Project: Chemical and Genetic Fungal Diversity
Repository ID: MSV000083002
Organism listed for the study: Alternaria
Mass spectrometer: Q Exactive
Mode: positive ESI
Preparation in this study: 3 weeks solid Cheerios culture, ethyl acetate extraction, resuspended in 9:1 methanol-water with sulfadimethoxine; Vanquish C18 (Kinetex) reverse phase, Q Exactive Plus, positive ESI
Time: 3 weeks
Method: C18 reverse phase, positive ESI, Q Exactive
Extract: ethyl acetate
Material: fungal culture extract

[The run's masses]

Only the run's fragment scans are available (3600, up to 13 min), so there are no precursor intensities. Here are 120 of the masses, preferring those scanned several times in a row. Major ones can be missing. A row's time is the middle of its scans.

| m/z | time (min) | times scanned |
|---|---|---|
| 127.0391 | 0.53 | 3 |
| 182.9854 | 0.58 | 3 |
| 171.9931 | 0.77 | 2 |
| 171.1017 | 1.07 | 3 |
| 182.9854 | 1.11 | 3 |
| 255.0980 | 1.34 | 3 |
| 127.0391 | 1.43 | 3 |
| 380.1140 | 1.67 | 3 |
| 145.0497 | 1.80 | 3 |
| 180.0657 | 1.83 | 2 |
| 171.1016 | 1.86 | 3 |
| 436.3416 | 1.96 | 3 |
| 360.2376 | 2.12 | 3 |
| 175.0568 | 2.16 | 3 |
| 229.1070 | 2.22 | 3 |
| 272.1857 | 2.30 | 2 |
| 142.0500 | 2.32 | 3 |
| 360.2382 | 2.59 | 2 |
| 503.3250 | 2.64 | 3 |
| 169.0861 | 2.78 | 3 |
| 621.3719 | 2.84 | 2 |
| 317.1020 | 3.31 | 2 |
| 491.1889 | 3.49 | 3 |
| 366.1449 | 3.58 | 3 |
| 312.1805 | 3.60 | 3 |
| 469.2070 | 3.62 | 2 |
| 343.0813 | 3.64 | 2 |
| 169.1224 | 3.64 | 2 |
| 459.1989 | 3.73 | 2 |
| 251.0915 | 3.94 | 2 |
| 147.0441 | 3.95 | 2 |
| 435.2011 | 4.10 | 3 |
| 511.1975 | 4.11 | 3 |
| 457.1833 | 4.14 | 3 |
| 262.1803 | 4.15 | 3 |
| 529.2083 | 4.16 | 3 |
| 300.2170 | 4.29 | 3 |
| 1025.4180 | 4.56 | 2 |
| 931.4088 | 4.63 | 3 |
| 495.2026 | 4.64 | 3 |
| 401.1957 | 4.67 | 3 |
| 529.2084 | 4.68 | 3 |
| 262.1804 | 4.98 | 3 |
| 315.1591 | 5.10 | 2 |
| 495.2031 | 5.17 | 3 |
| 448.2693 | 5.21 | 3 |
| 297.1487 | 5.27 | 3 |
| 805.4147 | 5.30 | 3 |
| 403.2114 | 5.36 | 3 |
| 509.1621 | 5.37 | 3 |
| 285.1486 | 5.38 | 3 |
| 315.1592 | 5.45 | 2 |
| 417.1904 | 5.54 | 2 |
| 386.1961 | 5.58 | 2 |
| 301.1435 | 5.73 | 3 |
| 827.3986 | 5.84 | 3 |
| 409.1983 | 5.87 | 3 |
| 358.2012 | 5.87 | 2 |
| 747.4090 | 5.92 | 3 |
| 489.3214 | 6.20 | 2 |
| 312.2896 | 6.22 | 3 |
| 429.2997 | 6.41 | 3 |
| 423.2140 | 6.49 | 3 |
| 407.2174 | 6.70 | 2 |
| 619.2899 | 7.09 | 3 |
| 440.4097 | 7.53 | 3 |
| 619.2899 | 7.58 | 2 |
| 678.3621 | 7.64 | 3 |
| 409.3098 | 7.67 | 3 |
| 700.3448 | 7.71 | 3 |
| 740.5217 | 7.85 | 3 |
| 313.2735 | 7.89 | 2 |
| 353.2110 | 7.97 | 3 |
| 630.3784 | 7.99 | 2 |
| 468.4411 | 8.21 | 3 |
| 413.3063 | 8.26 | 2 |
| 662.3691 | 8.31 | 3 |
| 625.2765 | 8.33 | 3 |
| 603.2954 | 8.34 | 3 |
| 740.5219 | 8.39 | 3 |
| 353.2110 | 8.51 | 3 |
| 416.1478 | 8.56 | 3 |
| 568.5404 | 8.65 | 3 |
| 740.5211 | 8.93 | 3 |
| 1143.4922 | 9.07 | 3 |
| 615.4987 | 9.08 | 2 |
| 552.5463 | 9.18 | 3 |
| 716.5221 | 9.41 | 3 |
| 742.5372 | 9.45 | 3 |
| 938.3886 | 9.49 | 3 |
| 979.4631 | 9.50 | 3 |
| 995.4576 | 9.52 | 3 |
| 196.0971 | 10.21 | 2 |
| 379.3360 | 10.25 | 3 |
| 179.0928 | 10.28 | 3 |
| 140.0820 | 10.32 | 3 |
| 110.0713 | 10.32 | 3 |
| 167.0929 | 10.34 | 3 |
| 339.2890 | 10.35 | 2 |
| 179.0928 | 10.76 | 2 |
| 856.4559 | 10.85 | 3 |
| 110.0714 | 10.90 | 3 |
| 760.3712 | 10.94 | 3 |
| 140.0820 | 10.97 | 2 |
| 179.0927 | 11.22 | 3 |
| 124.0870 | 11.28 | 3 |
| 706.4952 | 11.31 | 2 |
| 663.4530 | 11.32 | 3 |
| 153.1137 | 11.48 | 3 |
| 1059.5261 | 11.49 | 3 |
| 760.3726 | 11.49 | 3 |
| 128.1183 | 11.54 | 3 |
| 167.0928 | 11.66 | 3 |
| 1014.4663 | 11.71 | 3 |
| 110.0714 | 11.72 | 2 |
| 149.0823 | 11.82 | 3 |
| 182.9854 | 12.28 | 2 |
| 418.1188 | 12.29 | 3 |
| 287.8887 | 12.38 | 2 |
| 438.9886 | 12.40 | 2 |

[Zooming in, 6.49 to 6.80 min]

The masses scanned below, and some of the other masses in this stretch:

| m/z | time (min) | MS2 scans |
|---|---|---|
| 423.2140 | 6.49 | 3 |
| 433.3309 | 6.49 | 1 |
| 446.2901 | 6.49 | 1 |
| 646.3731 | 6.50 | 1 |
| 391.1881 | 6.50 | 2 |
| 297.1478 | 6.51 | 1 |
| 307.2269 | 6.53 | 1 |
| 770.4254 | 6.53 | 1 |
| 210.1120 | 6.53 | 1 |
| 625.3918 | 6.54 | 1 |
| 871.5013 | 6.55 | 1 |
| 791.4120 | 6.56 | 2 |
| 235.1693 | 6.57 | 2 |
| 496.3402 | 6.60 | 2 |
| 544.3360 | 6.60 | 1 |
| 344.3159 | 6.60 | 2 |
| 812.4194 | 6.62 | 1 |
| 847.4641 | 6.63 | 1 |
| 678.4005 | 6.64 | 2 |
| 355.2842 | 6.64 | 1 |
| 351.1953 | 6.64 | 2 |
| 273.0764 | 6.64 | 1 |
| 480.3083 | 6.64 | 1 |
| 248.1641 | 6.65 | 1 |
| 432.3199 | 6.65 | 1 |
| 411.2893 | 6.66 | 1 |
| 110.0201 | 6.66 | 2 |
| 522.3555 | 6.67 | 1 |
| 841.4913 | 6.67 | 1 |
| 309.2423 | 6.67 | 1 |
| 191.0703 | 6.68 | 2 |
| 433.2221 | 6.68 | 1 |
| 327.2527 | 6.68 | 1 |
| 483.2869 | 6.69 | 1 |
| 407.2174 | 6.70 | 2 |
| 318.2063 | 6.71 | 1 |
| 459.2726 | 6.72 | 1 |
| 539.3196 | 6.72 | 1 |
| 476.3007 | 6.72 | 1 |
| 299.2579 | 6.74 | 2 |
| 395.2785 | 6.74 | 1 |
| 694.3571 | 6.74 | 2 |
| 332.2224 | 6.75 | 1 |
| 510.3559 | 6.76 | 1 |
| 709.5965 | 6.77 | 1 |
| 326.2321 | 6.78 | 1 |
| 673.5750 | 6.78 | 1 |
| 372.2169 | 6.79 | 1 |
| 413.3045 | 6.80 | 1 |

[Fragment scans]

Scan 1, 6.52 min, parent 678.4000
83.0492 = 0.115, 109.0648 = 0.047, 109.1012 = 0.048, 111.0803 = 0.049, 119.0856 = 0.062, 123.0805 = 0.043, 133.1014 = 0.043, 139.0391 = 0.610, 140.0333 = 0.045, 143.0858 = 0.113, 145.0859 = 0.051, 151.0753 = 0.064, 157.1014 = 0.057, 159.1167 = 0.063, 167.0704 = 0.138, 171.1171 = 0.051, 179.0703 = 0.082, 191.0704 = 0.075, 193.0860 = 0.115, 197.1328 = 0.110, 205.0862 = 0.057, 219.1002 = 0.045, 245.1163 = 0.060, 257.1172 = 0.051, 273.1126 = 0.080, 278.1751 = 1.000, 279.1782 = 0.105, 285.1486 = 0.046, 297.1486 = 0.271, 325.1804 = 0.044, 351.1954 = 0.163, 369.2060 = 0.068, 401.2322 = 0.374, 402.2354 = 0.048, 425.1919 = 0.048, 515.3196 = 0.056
Ranked ion formulas (unconfirmed): C40H56NO8+ 0.48. By mass alone: 171.1171 C13H15+, 159.1167 C12H15+, 157.1014 C12H13+, 145.0859 C7H13O3+, 143.0858 C11H11+, 139.0391 C7H7O3+, 119.0856 C9H11+, 83.0492 C5H7O+.

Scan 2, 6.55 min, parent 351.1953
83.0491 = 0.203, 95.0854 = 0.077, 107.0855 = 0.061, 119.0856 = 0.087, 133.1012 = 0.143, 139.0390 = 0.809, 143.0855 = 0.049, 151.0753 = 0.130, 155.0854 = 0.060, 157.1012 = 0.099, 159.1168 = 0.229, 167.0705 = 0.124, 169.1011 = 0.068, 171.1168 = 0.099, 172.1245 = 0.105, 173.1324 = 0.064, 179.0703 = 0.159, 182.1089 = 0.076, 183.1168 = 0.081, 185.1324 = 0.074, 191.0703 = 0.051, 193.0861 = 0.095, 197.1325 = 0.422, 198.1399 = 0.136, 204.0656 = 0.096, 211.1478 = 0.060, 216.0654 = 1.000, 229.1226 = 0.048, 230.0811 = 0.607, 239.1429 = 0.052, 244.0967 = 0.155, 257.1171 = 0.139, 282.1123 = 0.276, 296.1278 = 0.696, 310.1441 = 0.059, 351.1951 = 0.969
Tentative composition C23H27O3+.

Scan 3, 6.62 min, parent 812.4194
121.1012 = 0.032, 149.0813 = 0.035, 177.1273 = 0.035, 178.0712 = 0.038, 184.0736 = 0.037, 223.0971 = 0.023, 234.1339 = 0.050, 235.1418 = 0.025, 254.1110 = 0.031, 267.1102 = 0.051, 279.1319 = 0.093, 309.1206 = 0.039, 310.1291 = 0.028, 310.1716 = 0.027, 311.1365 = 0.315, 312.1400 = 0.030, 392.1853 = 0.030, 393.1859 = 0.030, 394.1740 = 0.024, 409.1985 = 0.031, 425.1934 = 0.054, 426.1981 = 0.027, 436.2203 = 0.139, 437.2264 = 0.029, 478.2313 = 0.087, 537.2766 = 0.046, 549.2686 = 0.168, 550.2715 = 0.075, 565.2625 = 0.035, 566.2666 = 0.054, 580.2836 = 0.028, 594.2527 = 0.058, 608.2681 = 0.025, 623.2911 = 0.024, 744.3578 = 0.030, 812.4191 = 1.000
By mass alone: 121.1012 C9H13+.

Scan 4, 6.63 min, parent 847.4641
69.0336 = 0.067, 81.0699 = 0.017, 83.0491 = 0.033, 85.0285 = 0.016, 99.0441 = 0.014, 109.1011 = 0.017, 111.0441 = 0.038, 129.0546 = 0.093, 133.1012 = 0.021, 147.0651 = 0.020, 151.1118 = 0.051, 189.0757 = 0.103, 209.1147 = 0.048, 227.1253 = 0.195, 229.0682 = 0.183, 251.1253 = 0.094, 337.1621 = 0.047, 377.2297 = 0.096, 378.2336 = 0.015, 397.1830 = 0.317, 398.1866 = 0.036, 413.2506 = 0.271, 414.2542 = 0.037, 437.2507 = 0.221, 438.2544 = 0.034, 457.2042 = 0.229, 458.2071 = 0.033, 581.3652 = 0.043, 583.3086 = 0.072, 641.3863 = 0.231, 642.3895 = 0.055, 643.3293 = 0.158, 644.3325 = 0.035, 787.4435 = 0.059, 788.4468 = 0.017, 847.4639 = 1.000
Neutral losses: C2H4O2 to 787.4435. By mass alone: 151.1118 C10H15O+, 133.1012 C10H13+, 129.0546 C6H9O3+, 111.0441 C6H7O2+, 109.1011 C8H13+, 85.0285 C4H5O2+, 83.0491 C5H7O+, 81.0699 C6H9+, 69.0336 C4H5O+.

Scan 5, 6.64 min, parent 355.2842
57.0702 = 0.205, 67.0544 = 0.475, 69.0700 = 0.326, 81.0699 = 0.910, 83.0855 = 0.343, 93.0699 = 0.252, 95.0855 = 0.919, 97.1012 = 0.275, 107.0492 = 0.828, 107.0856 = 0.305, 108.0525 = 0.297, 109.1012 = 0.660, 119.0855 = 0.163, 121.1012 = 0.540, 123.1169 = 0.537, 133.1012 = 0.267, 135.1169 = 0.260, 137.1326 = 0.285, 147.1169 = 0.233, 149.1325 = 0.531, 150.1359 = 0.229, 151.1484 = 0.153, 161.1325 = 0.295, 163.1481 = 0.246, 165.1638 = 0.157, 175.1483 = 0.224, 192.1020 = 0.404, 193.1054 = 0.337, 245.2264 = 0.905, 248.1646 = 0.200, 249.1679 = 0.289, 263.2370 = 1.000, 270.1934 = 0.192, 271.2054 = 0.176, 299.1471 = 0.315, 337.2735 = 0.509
Ion C21H39O4+, likely [M+H]+ of C21H38O4; structure open. (p = 0.94).
Peak formulas, by exact mass:
57.0702 C4H9+
67.0544 C5H7+
69.0700 C5H9+
81.0699 C6H9+
83.0855 C6H11+
93.0699 C7H9+
95.0855 C7H11+
97.1012 C7H13+
107.0492 C7H7O+
107.0856 C8H11+
109.1012 C8H13+
119.0855 C9H11+
121.1012 C9H13+
123.1169 C9H15+
133.1012 C10H13+
135.1169 C10H15+
137.1326 C10H17+
147.1169 C11H15+
149.1325 C11H17+
151.1484 C11H19+
161.1325 C12H17+
163.1481 C12H19+
165.1638 C12H21+
175.1483 C13H19+
245.2264 C18H29+
263.2370 C18H31O+
271.2054 C19H27O+
337.2735 C21H37O3+

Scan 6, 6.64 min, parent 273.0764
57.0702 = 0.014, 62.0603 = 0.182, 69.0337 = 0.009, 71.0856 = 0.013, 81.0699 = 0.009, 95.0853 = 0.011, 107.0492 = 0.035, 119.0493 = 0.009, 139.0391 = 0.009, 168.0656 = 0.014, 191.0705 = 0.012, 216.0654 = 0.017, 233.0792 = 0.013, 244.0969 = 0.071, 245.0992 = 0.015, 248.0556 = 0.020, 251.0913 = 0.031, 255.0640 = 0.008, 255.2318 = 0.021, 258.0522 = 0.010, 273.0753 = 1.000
Composition C15H13O5+; not identified further. A better scan would help confirm this.

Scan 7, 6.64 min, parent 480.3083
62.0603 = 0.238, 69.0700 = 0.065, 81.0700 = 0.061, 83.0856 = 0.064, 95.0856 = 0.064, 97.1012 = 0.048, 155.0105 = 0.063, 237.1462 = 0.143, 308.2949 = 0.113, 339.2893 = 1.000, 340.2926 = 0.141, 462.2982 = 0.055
Level 3: LPE 18:1 | C23H46NO7P | [M+H]+. Double-bond position and branching are not determined.
Peak formulas, by exact mass:
62.0603 C2H8NO+
69.0700 C5H9+
81.0700 C6H9+
83.0856 C6H11+
95.0856 C7H11+
97.1012 C7H13+
155.0105 C3H8O5P+
308.2949 C20H38NO+
339.2893 C21H39O3+
462.2982 C23H45NO6P+

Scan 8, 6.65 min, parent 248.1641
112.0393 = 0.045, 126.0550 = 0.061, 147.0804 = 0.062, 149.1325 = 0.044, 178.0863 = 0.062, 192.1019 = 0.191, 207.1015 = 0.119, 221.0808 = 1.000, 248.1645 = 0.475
Tentative composition C15H22NO2+. A better scan would help confirm this.

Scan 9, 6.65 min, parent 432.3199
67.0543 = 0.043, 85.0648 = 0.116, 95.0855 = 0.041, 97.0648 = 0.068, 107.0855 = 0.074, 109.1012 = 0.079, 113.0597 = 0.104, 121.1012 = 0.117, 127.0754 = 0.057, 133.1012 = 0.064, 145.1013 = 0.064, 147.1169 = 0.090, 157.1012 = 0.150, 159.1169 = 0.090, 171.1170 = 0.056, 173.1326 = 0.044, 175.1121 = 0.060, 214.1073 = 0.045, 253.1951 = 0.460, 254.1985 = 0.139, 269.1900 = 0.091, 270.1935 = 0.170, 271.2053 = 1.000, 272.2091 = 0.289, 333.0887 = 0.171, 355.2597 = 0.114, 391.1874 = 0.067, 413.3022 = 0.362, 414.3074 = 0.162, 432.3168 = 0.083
By mass alone: 171.1170 C13H15+, 159.1169 C12H15+, 157.1012 C12H13+, 147.1169 C11H15+, 145.1013 C11H13+, 133.1012 C10H13+, 127.0754 C7H11O2+, 121.1012 C9H13+, 113.0597 C6H9O2+, 109.1012 C8H13+, 107.0855 C8H11+, 97.0648 C6H9O+, 85.0648 C5H9O+.

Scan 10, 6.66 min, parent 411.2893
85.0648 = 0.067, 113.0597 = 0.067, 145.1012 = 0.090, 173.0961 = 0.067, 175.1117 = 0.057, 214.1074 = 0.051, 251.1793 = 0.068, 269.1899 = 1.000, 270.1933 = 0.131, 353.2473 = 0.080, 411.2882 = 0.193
Composition C27H39O3+; not identified further. (p = 0.96).
Peak formulas, by exact mass:
85.0648 C5H9O+
113.0597 C6H9O2+
145.1012 C11H13+
173.0961 C12H13O+
175.1117 C12H15O+
251.1793 C19H23+
269.1899 C19H25O+
353.2473 C24H33O2+
411.2882 C27H39O3+ (precursor)

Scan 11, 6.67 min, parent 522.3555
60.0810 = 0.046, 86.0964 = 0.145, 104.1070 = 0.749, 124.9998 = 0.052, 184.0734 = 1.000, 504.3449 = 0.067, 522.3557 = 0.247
Lipid: LPC 18:1 (C26H52NO7P, [M+H]+). Double-bond position and branching are not determined.
Peak formulas, by exact mass:
60.0810 C3H10N+
86.0964 C5H12N+
104.1070 C5H14NO+
124.9998 C2H6O4P+
184.0734 C5H15NO4P+
504.3449 C26H51NO6P+
522.3557 C26H53NO7P+ (precursor)

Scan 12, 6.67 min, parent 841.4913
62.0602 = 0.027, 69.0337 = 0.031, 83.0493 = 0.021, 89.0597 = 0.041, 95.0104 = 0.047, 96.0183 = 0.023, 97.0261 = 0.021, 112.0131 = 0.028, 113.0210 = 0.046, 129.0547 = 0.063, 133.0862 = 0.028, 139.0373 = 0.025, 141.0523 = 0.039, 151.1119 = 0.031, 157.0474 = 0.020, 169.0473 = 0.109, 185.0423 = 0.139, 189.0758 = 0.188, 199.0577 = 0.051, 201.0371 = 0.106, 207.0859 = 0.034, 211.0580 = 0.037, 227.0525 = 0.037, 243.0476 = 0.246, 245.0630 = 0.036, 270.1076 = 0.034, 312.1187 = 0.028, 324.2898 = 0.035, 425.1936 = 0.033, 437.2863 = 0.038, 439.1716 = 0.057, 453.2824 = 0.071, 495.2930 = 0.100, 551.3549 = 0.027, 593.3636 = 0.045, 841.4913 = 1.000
[M+Na]+ of C42H74O15; a weak lead is Roselipin 2B, CCC(C)CC(C)CC(C)C(OC1OC(COC(C)=O)C(O)C(O)C1O)C(C)C=C(C)C(O)C(C)C=C(C)C(O)C(C)C=C(C)C(=O)OCC(O)C(O)C(O)CO or something close to it. A better scan would help confirm this. (p = 0.69).
Peak formulas, by exact mass:
69.0337 C4H5O+
83.0493 C5H7O+
89.0597 C4H9O2+
95.0104 C3H4NaO2+
97.0261 C3H6NaO2+
113.0210 C3H6NaO3+
129.0547 C6H9O3+
133.0862 C6H13O3+
139.0373 C5H8NaO3+
141.0523 C5H10NaO3+
151.1119 C10H15O+
157.0474 C5H10NaO4+
169.0473 C6H10NaO4+
185.0423 C6H10NaO5+
189.0758 C8H13O5+
199.0577 C7H12NaO5+
201.0371 C6H10NaO6+
207.0859 C8H15O6+
211.0580 C8H12NaO5+
227.0525 C8H12NaO6+
243.0476 C8H12NaO7+
245.0630 C8H14NaO7+
437.2863 C23H42NaO6+
453.2824 C23H42NaO7+
495.2930 C25H44NaO8+
551.3549 C29H52NaO8+
841.4913 C42H74NaO15+ (precursor)

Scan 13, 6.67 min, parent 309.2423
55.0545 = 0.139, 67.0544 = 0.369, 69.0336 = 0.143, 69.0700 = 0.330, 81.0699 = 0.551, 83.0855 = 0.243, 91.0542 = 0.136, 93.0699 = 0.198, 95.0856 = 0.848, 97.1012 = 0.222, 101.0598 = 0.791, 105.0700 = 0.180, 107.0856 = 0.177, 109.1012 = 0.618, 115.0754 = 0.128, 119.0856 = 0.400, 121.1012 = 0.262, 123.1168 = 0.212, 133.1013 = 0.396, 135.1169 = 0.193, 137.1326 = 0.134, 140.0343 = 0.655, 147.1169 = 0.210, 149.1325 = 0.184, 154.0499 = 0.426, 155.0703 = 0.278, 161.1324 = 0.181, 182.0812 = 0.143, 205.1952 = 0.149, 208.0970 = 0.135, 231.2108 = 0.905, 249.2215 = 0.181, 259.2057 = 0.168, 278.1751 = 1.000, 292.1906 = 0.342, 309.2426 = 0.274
Composition C19H33O3+; not identified further. (p = 0.98).
Peak formulas, by exact mass:
55.0545 C4H7+
67.0544 C5H7+
69.0336 C4H5O+
69.0700 C5H9+
81.0699 C6H9+
83.0855 C6H11+
91.0542 C7H7+
93.0699 C7H9+
95.0856 C7H11+
97.1012 C7H13+
101.0598 C5H9O2+
105.0700 C8H9+
107.0856 C8H11+
109.1012 C8H13+
115.0754 C6H11O2+
119.0856 C9H11+
121.1012 C9H13+
123.1168 C9H15+
133.1013 C10H13+
135.1169 C10H15+
137.1326 C10H17+
147.1169 C11H15+
149.1325 C11H17+
155.0703 C8H11O3+
161.1324 C12H17+
205.1952 C15H25+
231.2108 C17H27+
249.2215 C17H29O+
259.2057 C18H27O+
309.2426 C19H33O3+ (precursor)

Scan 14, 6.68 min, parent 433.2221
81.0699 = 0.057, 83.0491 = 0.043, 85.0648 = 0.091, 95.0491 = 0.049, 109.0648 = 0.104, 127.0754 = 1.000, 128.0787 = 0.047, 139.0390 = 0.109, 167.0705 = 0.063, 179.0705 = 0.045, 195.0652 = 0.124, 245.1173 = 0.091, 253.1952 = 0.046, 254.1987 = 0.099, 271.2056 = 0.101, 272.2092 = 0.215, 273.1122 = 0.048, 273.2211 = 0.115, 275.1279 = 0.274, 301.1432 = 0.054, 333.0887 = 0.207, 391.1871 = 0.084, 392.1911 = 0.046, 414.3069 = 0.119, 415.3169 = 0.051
Ion C24H33O7+, likely [M+H]+ of C24H32O7; structure open. (p = 0.85).
Peak formulas, by exact mass:
81.0699 C6H9+
83.0491 C5H7O+
85.0648 C5H9O+
95.0491 C6H7O+
109.0648 C7H9O+
127.0754 C7H11O2+
139.0390 C7H7O3+
167.0705 C9H11O3+
179.0705 C10H11O3+
195.0652 C10H11O4+
245.1173 C15H17O3+
253.1952 C19H25+
271.2056 C19H27O+
273.1122 C16H17O4+
273.2211 C19H29O+
275.1279 C16H19O4+
301.1432 C18H21O4+

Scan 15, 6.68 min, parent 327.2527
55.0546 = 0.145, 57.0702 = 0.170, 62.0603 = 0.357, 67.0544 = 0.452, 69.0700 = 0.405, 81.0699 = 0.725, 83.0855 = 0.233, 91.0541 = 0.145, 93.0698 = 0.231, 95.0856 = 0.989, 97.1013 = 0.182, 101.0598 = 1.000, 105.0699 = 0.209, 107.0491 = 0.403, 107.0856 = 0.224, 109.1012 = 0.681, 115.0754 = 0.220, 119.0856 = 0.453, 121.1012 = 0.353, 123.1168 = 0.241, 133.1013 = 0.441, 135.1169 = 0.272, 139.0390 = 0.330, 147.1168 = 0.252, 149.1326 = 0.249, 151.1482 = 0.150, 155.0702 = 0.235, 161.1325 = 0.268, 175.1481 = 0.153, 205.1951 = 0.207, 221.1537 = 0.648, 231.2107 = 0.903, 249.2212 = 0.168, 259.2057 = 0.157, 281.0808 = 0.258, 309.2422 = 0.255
Ion C19H35O4+, likely [M+H]+ of C19H34O4; structure open. (p = 0.82).
Peak formulas, by exact mass:
55.0546 C4H7+
57.0702 C4H9+
67.0544 C5H7+
69.0700 C5H9+
81.0699 C6H9+
83.0855 C6H11+
91.0541 C7H7+
93.0698 C7H9+
95.0856 C7H11+
97.1013 C7H13+
101.0598 C5H9O2+
105.0699 C8H9+
107.0491 C7H7O+
107.0856 C8H11+
109.1012 C8H13+
115.0754 C6H11O2+
119.0856 C9H11+
121.1012 C9H13+
123.1168 C9H15+
133.1013 C10H13+
135.1169 C10H15+
139.0390 C7H7O3+
147.1168 C11H15+
149.1326 C11H17+
151.1482 C11H19+
155.0702 C8H11O3+
161.1325 C12H17+
175.1481 C13H19+
205.1951 C15H25+
231.2107 C17H27+
249.2212 C17H29O+
259.2057 C18H27O+
309.2422 C19H33O3+

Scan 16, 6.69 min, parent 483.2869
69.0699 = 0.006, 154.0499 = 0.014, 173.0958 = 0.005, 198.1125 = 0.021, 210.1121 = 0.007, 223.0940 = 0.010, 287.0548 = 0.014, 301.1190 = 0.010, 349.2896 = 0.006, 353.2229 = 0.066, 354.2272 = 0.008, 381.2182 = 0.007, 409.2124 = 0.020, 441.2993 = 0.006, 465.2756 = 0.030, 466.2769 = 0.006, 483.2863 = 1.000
Ion C23H44N2NaO5S+, likely [M+Na]+ of C23H44N2O5S; structure open. This ion alone may not settle the call. (p = 0.91).
Peak formulas, by exact mass:
69.0699 C5H9+
154.0499 C7H8NO3+
173.0958 C12H13O+
198.1125 C10H16NO3+
210.1121 C11H16NO3+
223.0940 C10H16NaO4+
301.1190 C11H22N2NaO4S+
353.2229 C17H34N2NaO2S+
381.2182 C18H34N2NaO3S+
409.2124 C19H34N2NaO4S+
465.2756 C23H42N2NaO4S+
483.2863 C23H44N2NaO5S+ (precursor)

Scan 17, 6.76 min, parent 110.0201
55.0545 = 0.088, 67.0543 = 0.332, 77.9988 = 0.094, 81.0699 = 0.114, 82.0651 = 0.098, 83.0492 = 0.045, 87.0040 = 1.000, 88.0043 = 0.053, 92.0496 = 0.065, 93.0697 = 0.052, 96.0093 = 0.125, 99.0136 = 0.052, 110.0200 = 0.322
No annotation.

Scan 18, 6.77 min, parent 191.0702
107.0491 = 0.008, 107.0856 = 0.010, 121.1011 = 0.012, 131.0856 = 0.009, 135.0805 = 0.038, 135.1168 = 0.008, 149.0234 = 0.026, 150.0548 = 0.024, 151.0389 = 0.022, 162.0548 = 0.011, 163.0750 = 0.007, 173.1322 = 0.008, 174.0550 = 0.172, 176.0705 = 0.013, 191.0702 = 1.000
Reads as calcium adduct ion (CaC5H15N2O3+). (p = 0.57)

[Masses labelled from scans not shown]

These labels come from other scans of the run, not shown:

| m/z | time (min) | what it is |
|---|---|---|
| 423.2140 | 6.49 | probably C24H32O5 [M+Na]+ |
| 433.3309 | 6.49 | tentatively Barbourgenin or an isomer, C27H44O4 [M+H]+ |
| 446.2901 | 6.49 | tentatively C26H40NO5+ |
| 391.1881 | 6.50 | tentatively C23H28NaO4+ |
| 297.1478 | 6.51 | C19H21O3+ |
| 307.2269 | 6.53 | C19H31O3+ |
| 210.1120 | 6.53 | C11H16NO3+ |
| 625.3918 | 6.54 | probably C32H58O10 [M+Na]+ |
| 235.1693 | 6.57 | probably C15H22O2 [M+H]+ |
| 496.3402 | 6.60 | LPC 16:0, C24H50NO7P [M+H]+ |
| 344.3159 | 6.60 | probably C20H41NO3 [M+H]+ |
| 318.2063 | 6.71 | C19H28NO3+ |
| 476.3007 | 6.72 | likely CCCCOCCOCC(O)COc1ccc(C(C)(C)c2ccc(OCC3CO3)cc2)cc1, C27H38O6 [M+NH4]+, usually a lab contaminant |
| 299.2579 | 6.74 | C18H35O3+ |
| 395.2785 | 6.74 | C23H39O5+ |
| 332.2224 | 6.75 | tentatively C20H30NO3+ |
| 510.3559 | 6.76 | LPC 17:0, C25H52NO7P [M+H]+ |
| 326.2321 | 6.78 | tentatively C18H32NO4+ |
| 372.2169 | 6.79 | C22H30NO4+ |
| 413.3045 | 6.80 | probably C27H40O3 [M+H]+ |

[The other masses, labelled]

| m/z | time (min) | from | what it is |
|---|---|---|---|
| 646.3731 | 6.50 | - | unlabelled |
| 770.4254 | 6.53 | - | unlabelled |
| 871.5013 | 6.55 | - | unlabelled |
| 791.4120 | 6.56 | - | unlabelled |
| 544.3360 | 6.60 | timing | probably [M+Na]+ of the molecule that gives 522.3555 (LPC 18:1) |
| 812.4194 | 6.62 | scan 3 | unlabelled |
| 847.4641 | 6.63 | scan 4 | unlabelled |
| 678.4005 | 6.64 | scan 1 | unlabelled |
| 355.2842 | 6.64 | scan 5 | probably C21H38O4 [M+H]+ |
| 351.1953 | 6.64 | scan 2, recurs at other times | tentatively C23H27O3+ (perhaps background, or a peak's tail) |
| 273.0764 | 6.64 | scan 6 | probably C15H13O5+ |
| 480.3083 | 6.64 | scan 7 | LPE 18:1, C23H46NO7P [M+H]+ |
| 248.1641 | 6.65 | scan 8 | tentatively C15H22NO2+ |
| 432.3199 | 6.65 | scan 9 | unlabelled |
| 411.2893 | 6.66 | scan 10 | C27H39O3+ |
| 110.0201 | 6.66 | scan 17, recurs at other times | unlabelled (perhaps background, or a peak's tail) |
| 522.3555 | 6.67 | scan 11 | LPC 18:1, C26H52NO7P [M+H]+ |
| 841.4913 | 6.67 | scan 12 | tentatively Roselipin 2B or an isomer, C42H74O15 [M+Na]+ |
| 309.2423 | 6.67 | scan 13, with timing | probably [M+H-H2O]+ of the molecule that gives 327.2527 (C19H34O4) |
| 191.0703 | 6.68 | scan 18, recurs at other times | probably a calcium adduct ion (perhaps background, or a peak's tail) |
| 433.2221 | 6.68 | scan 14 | probably C24H32O7 [M+H]+ |
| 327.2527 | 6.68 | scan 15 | probably C19H34O4 [M+H]+ |
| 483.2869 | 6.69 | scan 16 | probably C23H44N2O5S [M+Na]+ |
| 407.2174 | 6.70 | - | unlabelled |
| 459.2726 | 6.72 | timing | probably [M+H]+ of the molecule that gives 476.3007 (C27H38O6), usually a lab contaminant |
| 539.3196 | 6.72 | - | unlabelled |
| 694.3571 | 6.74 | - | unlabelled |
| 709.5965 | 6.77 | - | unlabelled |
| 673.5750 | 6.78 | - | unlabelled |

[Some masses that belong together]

- At 6.67 min, 2 masses probably come from one molecule, LPC 18:1 (C26H52NO7P): 522.3555 [M+H]+ and 544.3360 [M+Na]+.
- At 6.68 min, 2 masses probably come from one molecule, C19H34O4: 327.2527 [M+H]+ and 309.2423 [M+H-H2O]+.
- At 6.72 min, 2 masses probably come from one molecule, likely CCCCOCCOCC(O)COc1ccc(C(C)(C)c2ccc(OCC3CO3)cc2)cc1 (C27H38O6), usually a lab contaminant: 476.3007 [M+NH4]+ and 459.2726 [M+H]+.